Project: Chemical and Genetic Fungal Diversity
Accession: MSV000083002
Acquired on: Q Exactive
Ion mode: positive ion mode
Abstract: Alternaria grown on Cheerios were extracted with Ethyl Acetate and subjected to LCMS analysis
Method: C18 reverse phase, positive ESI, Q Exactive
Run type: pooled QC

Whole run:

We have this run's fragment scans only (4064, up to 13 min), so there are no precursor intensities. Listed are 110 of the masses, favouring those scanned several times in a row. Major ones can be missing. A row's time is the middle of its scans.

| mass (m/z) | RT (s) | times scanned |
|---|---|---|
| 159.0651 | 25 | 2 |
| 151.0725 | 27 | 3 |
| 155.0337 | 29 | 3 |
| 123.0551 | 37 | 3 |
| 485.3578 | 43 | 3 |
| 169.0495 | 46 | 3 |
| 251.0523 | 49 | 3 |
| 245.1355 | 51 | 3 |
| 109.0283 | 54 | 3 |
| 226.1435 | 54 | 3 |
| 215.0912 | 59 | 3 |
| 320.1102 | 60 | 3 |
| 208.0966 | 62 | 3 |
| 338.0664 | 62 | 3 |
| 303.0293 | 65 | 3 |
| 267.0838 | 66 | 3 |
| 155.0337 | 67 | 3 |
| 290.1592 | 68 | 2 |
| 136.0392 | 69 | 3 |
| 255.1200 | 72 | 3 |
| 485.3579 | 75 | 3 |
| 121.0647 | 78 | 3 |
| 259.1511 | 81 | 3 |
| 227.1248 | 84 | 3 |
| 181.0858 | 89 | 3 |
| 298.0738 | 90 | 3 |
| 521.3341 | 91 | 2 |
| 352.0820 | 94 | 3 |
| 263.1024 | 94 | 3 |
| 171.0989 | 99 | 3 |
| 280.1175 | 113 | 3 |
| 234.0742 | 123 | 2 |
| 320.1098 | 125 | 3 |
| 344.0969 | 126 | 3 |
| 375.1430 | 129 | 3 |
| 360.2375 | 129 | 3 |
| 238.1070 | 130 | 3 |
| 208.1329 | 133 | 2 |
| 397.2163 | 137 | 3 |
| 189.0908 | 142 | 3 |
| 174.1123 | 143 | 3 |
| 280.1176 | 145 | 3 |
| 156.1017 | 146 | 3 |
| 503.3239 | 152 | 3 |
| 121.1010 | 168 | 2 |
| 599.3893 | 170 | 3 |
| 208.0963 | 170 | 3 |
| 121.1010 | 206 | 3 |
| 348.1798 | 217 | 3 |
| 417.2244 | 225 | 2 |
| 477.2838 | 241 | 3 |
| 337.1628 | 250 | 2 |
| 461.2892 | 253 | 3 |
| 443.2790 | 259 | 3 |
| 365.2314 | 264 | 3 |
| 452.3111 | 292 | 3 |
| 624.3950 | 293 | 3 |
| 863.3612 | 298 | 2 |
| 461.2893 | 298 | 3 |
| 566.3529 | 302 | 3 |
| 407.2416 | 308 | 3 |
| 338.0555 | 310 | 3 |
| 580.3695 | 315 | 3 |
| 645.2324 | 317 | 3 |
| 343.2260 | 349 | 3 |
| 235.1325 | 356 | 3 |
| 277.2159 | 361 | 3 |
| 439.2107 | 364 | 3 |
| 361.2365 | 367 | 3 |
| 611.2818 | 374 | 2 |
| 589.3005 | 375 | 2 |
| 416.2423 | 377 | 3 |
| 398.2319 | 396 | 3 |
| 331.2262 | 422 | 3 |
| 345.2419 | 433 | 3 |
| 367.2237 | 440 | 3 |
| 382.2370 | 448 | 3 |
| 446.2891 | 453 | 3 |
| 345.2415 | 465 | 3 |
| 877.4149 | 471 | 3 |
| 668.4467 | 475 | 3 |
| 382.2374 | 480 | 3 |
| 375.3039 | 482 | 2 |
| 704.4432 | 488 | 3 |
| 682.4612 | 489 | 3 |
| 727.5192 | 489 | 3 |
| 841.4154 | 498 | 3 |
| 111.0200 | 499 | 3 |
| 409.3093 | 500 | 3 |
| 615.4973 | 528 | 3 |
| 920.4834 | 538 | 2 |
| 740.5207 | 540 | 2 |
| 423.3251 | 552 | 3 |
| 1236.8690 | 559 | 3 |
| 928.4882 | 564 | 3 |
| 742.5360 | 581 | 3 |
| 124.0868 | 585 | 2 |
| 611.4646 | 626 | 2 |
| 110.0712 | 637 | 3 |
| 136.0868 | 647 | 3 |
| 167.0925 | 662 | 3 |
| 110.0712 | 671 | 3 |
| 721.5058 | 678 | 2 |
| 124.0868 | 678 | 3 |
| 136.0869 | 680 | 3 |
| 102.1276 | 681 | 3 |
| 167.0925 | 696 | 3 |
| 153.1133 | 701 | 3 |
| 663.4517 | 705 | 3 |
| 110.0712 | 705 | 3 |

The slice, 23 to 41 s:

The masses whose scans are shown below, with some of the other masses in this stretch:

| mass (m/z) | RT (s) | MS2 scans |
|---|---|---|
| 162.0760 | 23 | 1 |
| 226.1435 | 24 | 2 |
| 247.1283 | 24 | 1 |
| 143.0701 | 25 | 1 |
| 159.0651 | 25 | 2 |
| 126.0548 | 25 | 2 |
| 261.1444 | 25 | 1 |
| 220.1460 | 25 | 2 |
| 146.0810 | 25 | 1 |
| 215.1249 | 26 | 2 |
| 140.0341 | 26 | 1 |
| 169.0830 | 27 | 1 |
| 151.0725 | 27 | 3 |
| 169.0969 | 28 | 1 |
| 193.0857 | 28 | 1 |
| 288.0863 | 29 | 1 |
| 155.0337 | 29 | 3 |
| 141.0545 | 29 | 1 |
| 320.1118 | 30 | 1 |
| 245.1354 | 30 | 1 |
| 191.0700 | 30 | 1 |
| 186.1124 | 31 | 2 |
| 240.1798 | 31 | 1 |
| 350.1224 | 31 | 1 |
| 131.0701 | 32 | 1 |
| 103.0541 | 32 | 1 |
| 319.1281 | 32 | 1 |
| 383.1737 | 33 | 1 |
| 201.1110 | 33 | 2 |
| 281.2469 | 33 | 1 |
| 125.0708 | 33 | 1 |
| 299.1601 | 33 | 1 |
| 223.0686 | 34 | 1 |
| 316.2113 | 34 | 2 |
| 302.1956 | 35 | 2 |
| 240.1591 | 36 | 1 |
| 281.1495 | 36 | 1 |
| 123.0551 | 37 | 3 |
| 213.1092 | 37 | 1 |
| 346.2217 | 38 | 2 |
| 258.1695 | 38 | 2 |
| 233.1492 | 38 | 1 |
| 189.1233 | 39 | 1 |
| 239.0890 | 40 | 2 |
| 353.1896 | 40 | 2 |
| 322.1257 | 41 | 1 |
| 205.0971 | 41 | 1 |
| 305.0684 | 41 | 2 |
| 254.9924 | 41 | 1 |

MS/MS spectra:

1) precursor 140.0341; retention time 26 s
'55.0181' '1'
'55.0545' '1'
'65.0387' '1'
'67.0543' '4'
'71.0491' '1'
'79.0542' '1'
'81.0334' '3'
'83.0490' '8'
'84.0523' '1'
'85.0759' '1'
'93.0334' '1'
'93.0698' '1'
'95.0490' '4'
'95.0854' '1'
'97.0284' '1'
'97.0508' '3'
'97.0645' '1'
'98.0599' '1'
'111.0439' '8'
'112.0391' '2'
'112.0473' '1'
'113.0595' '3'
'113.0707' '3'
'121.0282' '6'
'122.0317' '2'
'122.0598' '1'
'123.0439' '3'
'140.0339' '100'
Best ion formula, uncertain: C6H6NO3+. A better scan would help confirm this.

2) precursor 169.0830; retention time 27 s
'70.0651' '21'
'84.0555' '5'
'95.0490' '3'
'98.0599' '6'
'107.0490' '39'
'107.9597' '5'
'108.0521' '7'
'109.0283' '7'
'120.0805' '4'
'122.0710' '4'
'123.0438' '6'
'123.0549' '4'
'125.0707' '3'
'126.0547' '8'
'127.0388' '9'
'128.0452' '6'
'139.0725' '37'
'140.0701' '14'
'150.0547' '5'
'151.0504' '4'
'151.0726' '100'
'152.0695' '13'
Best ion formula, uncertain: C5H9N6O+. This ion alone may not settle the call.
Assigned peaks:
- 84.0555 = C3H6N3+

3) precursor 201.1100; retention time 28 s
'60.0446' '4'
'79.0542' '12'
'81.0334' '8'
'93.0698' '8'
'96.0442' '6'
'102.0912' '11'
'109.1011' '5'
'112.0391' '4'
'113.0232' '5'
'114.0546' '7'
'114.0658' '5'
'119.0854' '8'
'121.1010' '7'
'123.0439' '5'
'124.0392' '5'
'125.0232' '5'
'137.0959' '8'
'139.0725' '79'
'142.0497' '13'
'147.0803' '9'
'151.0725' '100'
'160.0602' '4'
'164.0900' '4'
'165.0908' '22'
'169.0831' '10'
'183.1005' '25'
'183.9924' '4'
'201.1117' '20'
C10H17O4+; most likely C10H16O4 as [M+H]+. No structure assigned. Some main peaks are unassigned, so the spectrum may be mixed.

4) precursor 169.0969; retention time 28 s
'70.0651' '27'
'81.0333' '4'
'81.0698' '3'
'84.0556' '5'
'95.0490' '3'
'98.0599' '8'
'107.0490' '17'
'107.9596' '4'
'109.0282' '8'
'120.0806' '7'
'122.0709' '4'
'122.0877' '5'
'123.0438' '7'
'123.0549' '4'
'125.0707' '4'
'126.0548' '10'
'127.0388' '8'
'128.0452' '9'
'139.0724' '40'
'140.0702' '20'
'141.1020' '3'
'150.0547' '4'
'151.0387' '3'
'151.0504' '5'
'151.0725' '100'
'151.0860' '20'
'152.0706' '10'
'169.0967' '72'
Best ion formula, uncertain: C8H13N2O2+.

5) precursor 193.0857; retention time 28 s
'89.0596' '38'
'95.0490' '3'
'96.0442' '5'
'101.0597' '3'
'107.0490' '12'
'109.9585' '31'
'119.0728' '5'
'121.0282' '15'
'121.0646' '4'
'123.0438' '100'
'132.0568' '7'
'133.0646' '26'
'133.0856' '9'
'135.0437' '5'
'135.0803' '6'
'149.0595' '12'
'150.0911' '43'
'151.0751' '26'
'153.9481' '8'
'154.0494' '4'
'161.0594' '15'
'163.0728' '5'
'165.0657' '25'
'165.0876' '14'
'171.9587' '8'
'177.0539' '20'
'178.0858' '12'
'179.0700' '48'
C11H13O3+; most likely C11H12O3 as [M+H]+. No structure assigned.
Assigned peaks:
- 179.0700 = C10H11O3+
- 177.0539 = C10H9O3+
- 161.0594 = C10H9O2+
- 151.0751 = C9H11O2+
- 149.0595 = C9H9O2+
- 135.0803 = C9H11O+
- 135.0437 = C8H7O2+
- 133.0646 = C9H9O+
- 123.0438 = C7H7O2+
- 121.0646 = C8H9O+
- 121.0282 = C7H5O2+
- 107.0490 = C7H7O+

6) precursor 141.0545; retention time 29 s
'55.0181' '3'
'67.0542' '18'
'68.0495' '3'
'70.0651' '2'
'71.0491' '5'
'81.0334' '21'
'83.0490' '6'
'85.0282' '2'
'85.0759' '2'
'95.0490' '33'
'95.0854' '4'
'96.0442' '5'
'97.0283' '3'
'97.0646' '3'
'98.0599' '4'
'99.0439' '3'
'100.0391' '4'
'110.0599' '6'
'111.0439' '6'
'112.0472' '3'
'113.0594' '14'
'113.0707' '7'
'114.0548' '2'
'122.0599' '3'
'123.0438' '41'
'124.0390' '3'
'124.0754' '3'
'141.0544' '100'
Composition C7H9O3+; not identified further. A better scan would help confirm this.
Assigned peaks:
- 141.0544 = C7H9O3+ precursor
- 123.0438 = C7H7O2+
- 113.0594 = C6H9O2+
- 111.0439 = C6H7O2+
- 99.0439 = C5H7O2+
- 97.0646 = C6H9O+
- 97.0283 = C5H5O2+
- 95.0490 = C6H7O+
- 85.0282 = C4H5O2+
- 83.0490 = C5H7O+
- 81.0334 = C5H5O+
- 71.0491 = C4H7O+
- 67.0542 = C5H7+
- 55.0181 = C3H3O+

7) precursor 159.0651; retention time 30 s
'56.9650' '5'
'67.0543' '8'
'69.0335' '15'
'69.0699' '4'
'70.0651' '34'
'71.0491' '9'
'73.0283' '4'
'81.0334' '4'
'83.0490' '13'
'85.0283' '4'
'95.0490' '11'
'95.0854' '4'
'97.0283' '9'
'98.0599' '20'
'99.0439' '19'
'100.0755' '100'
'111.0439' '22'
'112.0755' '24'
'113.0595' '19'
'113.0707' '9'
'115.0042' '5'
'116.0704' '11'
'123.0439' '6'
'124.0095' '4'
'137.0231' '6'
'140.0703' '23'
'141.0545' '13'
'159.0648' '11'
Mass differences fit H2O to 141.0545, CH2O2 to 113.0595, C2H4O2 to 99.0439, CH2O2 + H2O to 95.0490. Small ions: 141.0545 C7H9O3+, 113.0707 C5H9N2O+, 113.0595 C6H9O2+, 111.0439 C6H7O2+, 99.0439 C5H7O2+, 98.0599 C5H8NO+, 97.0283 C5H5O2+, 95.0490 C6H7O+, 83.0490 C5H7O+, 71.0491 C4H7O+, 69.0335 C4H5O+, 67.0543 C5H7+. Formula: undetermined. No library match.

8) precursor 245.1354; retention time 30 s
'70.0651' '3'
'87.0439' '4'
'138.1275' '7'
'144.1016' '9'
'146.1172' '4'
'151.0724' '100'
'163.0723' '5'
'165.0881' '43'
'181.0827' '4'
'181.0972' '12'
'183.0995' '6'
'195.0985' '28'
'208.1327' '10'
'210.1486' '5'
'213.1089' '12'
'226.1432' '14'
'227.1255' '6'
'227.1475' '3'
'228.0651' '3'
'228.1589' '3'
Best ion formula, uncertain: C8H17N6O3+. A better scan would help confirm this.
Assigned peaks:
- 227.1255 = C8H15N6O2+
- 213.1089 = C7H13N6O2+
- 195.0985 = C7H11N6O+
- 183.0995 = C6H11N6O+
- 181.0827 = C6H9N6O+
- 165.0881 = C6H9N6+
- 163.0723 = C6H7N6+
Chance of each structure for C8H16N6O3 [M+H]+:
- COCNc1nc(NCO)nc(NCOC)n1 0.21
- COCN(COC)c1nc(N)nc(NCO)n1 0.10
- something else 0.69

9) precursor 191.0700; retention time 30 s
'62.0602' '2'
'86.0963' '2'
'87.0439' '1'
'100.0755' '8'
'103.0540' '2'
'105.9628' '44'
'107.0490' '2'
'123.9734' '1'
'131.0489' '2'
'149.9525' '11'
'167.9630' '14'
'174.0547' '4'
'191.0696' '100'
Best ion formula, uncertain: C11H11O3+. A better scan would help confirm this.

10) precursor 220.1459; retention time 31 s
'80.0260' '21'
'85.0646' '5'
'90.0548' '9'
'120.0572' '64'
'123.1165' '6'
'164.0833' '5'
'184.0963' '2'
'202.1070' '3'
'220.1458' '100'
C11H23ClNO+; most likely C11H22ClNO as [M+H]+. No structure assigned.
Assigned peaks:
- 220.1458 = C11H23ClNO+ precursor
- 164.0833 = C7H15ClNO+
- 123.1165 = C9H15+
- 120.0572 = C5H11ClN+
- 85.0646 = C5H9O+
- 80.0260 = C2H7ClN+
Chance of each structure for C11H22ClNO [M+H]+:
- CC1(C)CC(O)CC(C)(C)N1CCCl (in silico) 0.18
- something else 0.82

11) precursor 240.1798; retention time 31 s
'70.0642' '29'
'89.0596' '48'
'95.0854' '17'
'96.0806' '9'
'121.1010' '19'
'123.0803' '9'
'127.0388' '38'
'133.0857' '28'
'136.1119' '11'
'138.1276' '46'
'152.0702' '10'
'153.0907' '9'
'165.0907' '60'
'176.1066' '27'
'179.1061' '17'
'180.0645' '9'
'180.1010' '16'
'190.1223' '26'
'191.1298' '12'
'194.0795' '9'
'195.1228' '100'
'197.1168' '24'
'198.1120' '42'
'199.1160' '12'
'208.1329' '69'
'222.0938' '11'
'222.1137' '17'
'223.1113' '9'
Best ion formula, uncertain: C10H26NO5+. A better scan would help confirm this.

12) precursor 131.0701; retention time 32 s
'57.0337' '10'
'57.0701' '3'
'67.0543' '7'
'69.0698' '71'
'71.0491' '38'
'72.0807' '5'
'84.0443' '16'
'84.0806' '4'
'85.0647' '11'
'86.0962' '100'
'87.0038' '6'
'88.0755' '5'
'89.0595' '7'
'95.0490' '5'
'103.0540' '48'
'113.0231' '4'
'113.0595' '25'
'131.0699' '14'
Mass differences fit H2O to 113.0595, CH2O2 to 85.0647, C2H4O2 to 71.0491. Small ions: 113.0595 C6H9O2+, 89.0595 C4H9O2+, 85.0647 C5H9O+, 84.0443 C4H6NO+, 71.0491 C4H7O+, 69.0698 C5H9+, 67.0543 C5H7+, 57.0337 C3H5O+. Possible markers: 84.0443 (glutamate or glutamine fragment). Formula: undetermined. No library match.

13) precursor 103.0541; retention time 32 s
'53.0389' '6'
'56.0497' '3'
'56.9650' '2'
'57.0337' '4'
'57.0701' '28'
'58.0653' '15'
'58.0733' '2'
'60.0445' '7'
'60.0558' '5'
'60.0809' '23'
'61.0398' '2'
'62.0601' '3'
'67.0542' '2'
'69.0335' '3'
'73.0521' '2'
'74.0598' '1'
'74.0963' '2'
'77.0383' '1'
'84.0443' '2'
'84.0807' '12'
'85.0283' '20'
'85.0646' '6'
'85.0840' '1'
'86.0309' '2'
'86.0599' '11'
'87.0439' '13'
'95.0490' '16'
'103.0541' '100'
Small ions: 53.0389 C4H5+. Formula: undetermined. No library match.

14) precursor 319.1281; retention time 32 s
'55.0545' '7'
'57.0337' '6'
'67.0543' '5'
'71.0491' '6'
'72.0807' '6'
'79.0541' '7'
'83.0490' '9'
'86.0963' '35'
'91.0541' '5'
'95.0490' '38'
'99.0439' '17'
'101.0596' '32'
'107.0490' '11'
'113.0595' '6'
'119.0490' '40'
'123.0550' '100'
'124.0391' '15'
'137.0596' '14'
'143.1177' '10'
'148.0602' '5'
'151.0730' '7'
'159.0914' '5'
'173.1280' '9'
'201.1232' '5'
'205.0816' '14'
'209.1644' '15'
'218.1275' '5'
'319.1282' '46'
Best ion formula, uncertain: C16H19N2O5+. This ion alone may not settle the call.
Assigned peaks:
- 319.1282 = C16H19N2O5+ precursor
- 205.0816 = C7H13N2O5+
- 159.0914 = C10H11N2+
- 148.0602 = C5H10NO4+
- 137.0596 = C8H9O2+
- 124.0391 = C6H6NO2+
- 123.0550 = C6H7N2O+
- 119.0490 = C8H7O+
- 113.0595 = C6H9O2+
- 107.0490 = C7H7O+
- 101.0596 = C5H9O2+
- 99.0439 = C5H7O2+
- 95.0490 = C6H7O+
- 91.0541 = C7H7+
- 86.0963 = C5H12N+
- 83.0490 = C5H7O+
- 79.0541 = C6H7+
- 72.0807 = C4H10N+
- 71.0491 = C4H7O+
- 67.0543 = C5H7+
- 57.0337 = C3H5O+
- 55.0545 = C4H7+

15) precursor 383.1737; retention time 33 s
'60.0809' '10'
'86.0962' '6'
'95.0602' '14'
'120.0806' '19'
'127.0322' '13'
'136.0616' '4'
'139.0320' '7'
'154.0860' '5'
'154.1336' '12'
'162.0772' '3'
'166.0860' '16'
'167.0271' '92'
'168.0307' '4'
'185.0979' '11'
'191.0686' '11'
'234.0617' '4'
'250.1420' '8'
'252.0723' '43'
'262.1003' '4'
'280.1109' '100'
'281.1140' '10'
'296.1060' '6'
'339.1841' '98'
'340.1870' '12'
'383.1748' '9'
Mass differences fit CO2 to 339.1841. Small ions: 154.1336 C8H16N3+, 154.0860 C8H12NO2+, 120.0806 C8H10N+, 95.0602 C5H7N2+, 86.0962 C5H12N+, 60.0809 C3H10N+. Possible markers: 120.0806 (phenylalanine immonium). Ranked ion formulas (unconfirmed): C17H27N4O4S+ 0.14. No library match.

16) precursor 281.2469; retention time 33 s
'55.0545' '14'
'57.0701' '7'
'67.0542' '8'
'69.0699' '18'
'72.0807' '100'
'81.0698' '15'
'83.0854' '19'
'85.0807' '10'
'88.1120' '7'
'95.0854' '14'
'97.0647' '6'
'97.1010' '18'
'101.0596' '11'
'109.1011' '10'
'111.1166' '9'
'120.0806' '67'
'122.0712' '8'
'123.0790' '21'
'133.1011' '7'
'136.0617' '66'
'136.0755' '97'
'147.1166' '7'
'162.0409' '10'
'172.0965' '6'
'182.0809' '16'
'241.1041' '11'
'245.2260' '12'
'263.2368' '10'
Mass differences fit 2 H2O to 245.2260. Small ions: 111.1166 C8H15+, 109.1011 C8H13+, 101.0596 C5H9O2+, 97.1010 C7H13+, 97.0647 C6H9O+, 95.0854 C7H11+, 88.1120 C5H14N+, 83.0854 C6H11+, 81.0698 C6H9+, 72.0807 C4H10N+, 69.0699 C5H9+, 67.0542 C5H7+, 57.0701 C4H9+, 55.0545 C4H7+. Formula: undetermined. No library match.

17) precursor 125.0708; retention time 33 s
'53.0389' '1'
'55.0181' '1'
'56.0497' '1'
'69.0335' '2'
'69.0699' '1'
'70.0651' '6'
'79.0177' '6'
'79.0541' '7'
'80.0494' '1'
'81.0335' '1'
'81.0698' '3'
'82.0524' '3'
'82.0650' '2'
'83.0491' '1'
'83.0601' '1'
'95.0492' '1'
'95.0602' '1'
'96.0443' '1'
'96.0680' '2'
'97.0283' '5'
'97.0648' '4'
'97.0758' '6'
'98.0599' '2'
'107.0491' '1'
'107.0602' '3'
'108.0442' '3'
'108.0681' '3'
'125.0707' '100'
C6H9N2O+; most likely C6H8N2O as [M+H]+. No structure assigned.
Assigned peaks:
- 125.0707 = C6H9N2O+ precursor
- 108.0681 = C6H8N2+•
- 108.0442 = C6H6NO+
- 107.0602 = C6H7N2+
- 98.0599 = C5H8NO+
- 97.0758 = C5H9N2+
- 96.0443 = C5H6NO+
- 95.0602 = C5H7N2+
- 83.0601 = C4H7N2+
- 83.0491 = C5H7O+
- 82.0650 = C5H8N+
- 81.0335 = C5H5O+
- 80.0494 = C5H6N+
- 79.0177 = C5H3O+
- 70.0651 = C4H8N+
- 69.0699 = C5H9+
- 69.0335 = C4H5O+
- 56.0497 = C3H6N+
- 55.0181 = C3H3O+
- 53.0389 = C4H5+

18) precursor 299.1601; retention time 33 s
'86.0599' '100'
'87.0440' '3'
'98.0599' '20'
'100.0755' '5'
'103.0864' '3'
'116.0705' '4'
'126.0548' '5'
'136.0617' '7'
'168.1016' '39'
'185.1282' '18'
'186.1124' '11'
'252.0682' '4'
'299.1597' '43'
Best ion formula, uncertain: C14H23N2O5+.
Assigned peaks:
- 299.1597 = C14H23N2O5+ precursor
- 186.1124 = C9H16NO3+
- 185.1282 = C9H17N2O2+
- 168.1016 = C9H14NO2+
- 126.0548 = C6H8NO2+
- 100.0755 = C5H10NO+
- 98.0599 = C5H8NO+
- 86.0599 = C4H8NO+

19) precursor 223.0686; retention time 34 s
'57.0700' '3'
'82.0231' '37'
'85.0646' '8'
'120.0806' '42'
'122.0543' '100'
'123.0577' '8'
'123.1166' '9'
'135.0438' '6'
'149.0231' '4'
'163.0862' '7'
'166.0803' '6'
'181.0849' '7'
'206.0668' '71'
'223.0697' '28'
Best ion formula, uncertain: C8H12N2NaO4+. This ion alone may not settle the call.

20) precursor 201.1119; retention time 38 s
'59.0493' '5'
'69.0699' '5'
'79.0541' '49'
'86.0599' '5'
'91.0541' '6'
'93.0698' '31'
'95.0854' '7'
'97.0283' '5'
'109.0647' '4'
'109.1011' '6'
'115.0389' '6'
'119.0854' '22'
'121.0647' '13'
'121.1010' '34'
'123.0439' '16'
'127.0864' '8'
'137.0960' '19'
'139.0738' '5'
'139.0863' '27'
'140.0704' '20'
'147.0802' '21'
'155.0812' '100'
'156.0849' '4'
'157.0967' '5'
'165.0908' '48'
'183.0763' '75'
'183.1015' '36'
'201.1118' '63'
C10H17O4+; most likely C10H16O4 as [M+H]+. No structure assigned.
Assigned peaks:
- 201.1118 = C10H17O4+ precursor
- 183.1015 = C10H15O3+
- 165.0908 = C10H13O2+
- 147.0802 = C10H11O+
- 137.0960 = C9H13O+
- 123.0439 = C7H7O2+
- 121.1010 = C9H13+
- 121.0647 = C8H9O+
- 119.0854 = C9H11+
- 115.0389 = C5H7O3+
- 109.1011 = C8H13+
- 97.0283 = C5H5O2+
- 95.0854 = C7H11+
- 93.0698 = C7H9+
- 91.0541 = C7H7+
- 79.0541 = C6H7+
- 69.0699 = C5H9+
- 59.0493 = C3H7O+

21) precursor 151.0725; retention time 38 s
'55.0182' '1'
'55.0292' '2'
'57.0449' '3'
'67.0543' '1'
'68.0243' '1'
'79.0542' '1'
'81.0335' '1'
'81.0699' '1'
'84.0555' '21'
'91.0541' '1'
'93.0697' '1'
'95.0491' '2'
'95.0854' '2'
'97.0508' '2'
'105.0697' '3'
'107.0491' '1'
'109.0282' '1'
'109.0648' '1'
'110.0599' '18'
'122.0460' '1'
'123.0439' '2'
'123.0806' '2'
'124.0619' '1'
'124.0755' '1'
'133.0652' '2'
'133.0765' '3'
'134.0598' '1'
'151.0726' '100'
Small ions: 110.0599 C6H8NO+, 109.0648 C7H9O+, 107.0491 C7H7O+, 97.0508 C3H5N4+, 95.0854 C7H11+, 95.0491 C6H7O+, 84.0555 C3H6N3+, 81.0699 C6H9+, 81.0335 C5H5O+, 79.0542 C6H7+, 68.0243 C2H2N3+, 67.0543 C5H7+, 57.0449 C2H5N2+. Formula: undetermined. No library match.

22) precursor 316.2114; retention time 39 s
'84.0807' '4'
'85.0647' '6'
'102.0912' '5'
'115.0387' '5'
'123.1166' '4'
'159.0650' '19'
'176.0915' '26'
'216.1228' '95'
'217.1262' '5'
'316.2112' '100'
[M+H]+ of C16H29NO5; best candidate, uncertain: COC(=O)CCC(=O)OCCN1C(C)(C)CC(O)CC1(C)C.
Assigned peaks:
- 316.2112 = C16H30NO5+ precursor
- 216.1228 = C10H18NO4+
- 176.0915 = C7H14NO4+
- 159.0650 = C7H11O4+
- 123.1166 = C9H15+
- 115.0387 = C5H7O3+
- 102.0912 = C5H12NO+
- 85.0647 = C5H9O+
- 84.0807 = C5H10N+
Chance of each structure for C16H29NO5 [M+H]+:
- COC(=O)CCC(=O)OCCN1C(C)(C)CC(O)CC1(C)C 0.65
- C=C(CC(=O)OC)OOCCN1C(C)(C)CC(O)CC1(C)C 0.06
- COC(=O)CCC(=O)OCCN1C(C)(C)CCC(O)C1(C)C 0.03
- something else 0.26

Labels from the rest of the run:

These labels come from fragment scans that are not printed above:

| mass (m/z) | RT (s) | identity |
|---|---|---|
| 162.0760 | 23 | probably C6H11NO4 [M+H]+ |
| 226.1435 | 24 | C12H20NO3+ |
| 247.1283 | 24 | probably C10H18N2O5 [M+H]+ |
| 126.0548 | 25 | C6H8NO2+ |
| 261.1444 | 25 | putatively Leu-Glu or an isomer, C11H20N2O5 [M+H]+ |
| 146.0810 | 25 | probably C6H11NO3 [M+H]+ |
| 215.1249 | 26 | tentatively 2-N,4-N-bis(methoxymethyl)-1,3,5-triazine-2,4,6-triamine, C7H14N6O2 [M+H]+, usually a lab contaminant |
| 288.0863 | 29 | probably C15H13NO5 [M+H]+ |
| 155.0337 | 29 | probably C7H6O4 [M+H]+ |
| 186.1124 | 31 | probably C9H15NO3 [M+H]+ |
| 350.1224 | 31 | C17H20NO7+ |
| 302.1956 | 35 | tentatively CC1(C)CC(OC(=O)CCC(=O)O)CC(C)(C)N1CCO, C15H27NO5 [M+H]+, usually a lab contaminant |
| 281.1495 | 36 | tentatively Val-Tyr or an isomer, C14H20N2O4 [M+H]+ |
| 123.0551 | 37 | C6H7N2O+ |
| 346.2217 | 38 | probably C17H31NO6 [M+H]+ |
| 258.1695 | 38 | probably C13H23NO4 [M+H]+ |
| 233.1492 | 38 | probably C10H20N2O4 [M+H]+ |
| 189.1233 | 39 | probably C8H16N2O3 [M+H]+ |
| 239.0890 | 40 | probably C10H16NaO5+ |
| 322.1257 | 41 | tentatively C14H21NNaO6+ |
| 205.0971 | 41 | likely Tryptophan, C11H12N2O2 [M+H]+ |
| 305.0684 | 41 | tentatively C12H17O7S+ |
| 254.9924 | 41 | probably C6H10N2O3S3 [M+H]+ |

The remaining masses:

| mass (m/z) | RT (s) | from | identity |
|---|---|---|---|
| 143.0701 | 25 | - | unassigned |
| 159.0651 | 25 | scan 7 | unassigned |
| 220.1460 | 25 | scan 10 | probably C11H22ClNO [M+H]+ |
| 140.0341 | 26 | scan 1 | tentatively C6H6NO3+ |
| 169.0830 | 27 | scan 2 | tentatively C5H9N6O+ |
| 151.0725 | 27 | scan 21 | unassigned |
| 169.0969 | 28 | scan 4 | tentatively C8H13N2O2+ |
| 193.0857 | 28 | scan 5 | probably C11H12O3 [M+H]+ |
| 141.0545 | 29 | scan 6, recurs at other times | probably C7H9O3+ (perhaps background, or a peak's tail) |
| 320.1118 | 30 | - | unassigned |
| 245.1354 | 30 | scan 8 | tentatively C8H17N6O3+ |
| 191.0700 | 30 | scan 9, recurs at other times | tentatively C11H11O3+ (perhaps background, or a peak's tail) |
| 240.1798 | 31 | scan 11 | tentatively C10H26NO5+ |
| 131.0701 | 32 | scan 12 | unassigned |
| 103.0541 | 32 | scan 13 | unassigned |
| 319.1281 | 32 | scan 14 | tentatively C16H19N2O5+ |
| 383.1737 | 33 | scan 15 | unassigned |
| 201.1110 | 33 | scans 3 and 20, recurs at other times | probably C10H16O4 [M+H]+ (the spectrum may be mixed) (perhaps background, or a peak's tail) |
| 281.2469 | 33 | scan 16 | unassigned |
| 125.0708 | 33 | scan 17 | probably C6H8N2O [M+H]+ |
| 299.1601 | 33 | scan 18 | tentatively C14H23N2O5+ |
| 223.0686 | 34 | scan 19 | tentatively C8H12N2NaO4+ |
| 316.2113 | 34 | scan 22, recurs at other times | tentatively COC(=O)CCC(=O)OCCN1C(C)(C)CC(O)CC1(C)C, C16H29NO5 [M+H]+, usually a lab contaminant (perhaps background, or a peak's tail) |
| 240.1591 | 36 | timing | probably [M+H-H2O]+ of the molecule that gives 258.1695 (C13H23NO4) |
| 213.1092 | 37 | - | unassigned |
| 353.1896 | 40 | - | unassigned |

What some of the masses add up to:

- At 38 s, 2 masses probably come from one molecule, C13H23NO4: 258.1695 [M+H]+ and 240.1591 [M+H-H2O]+.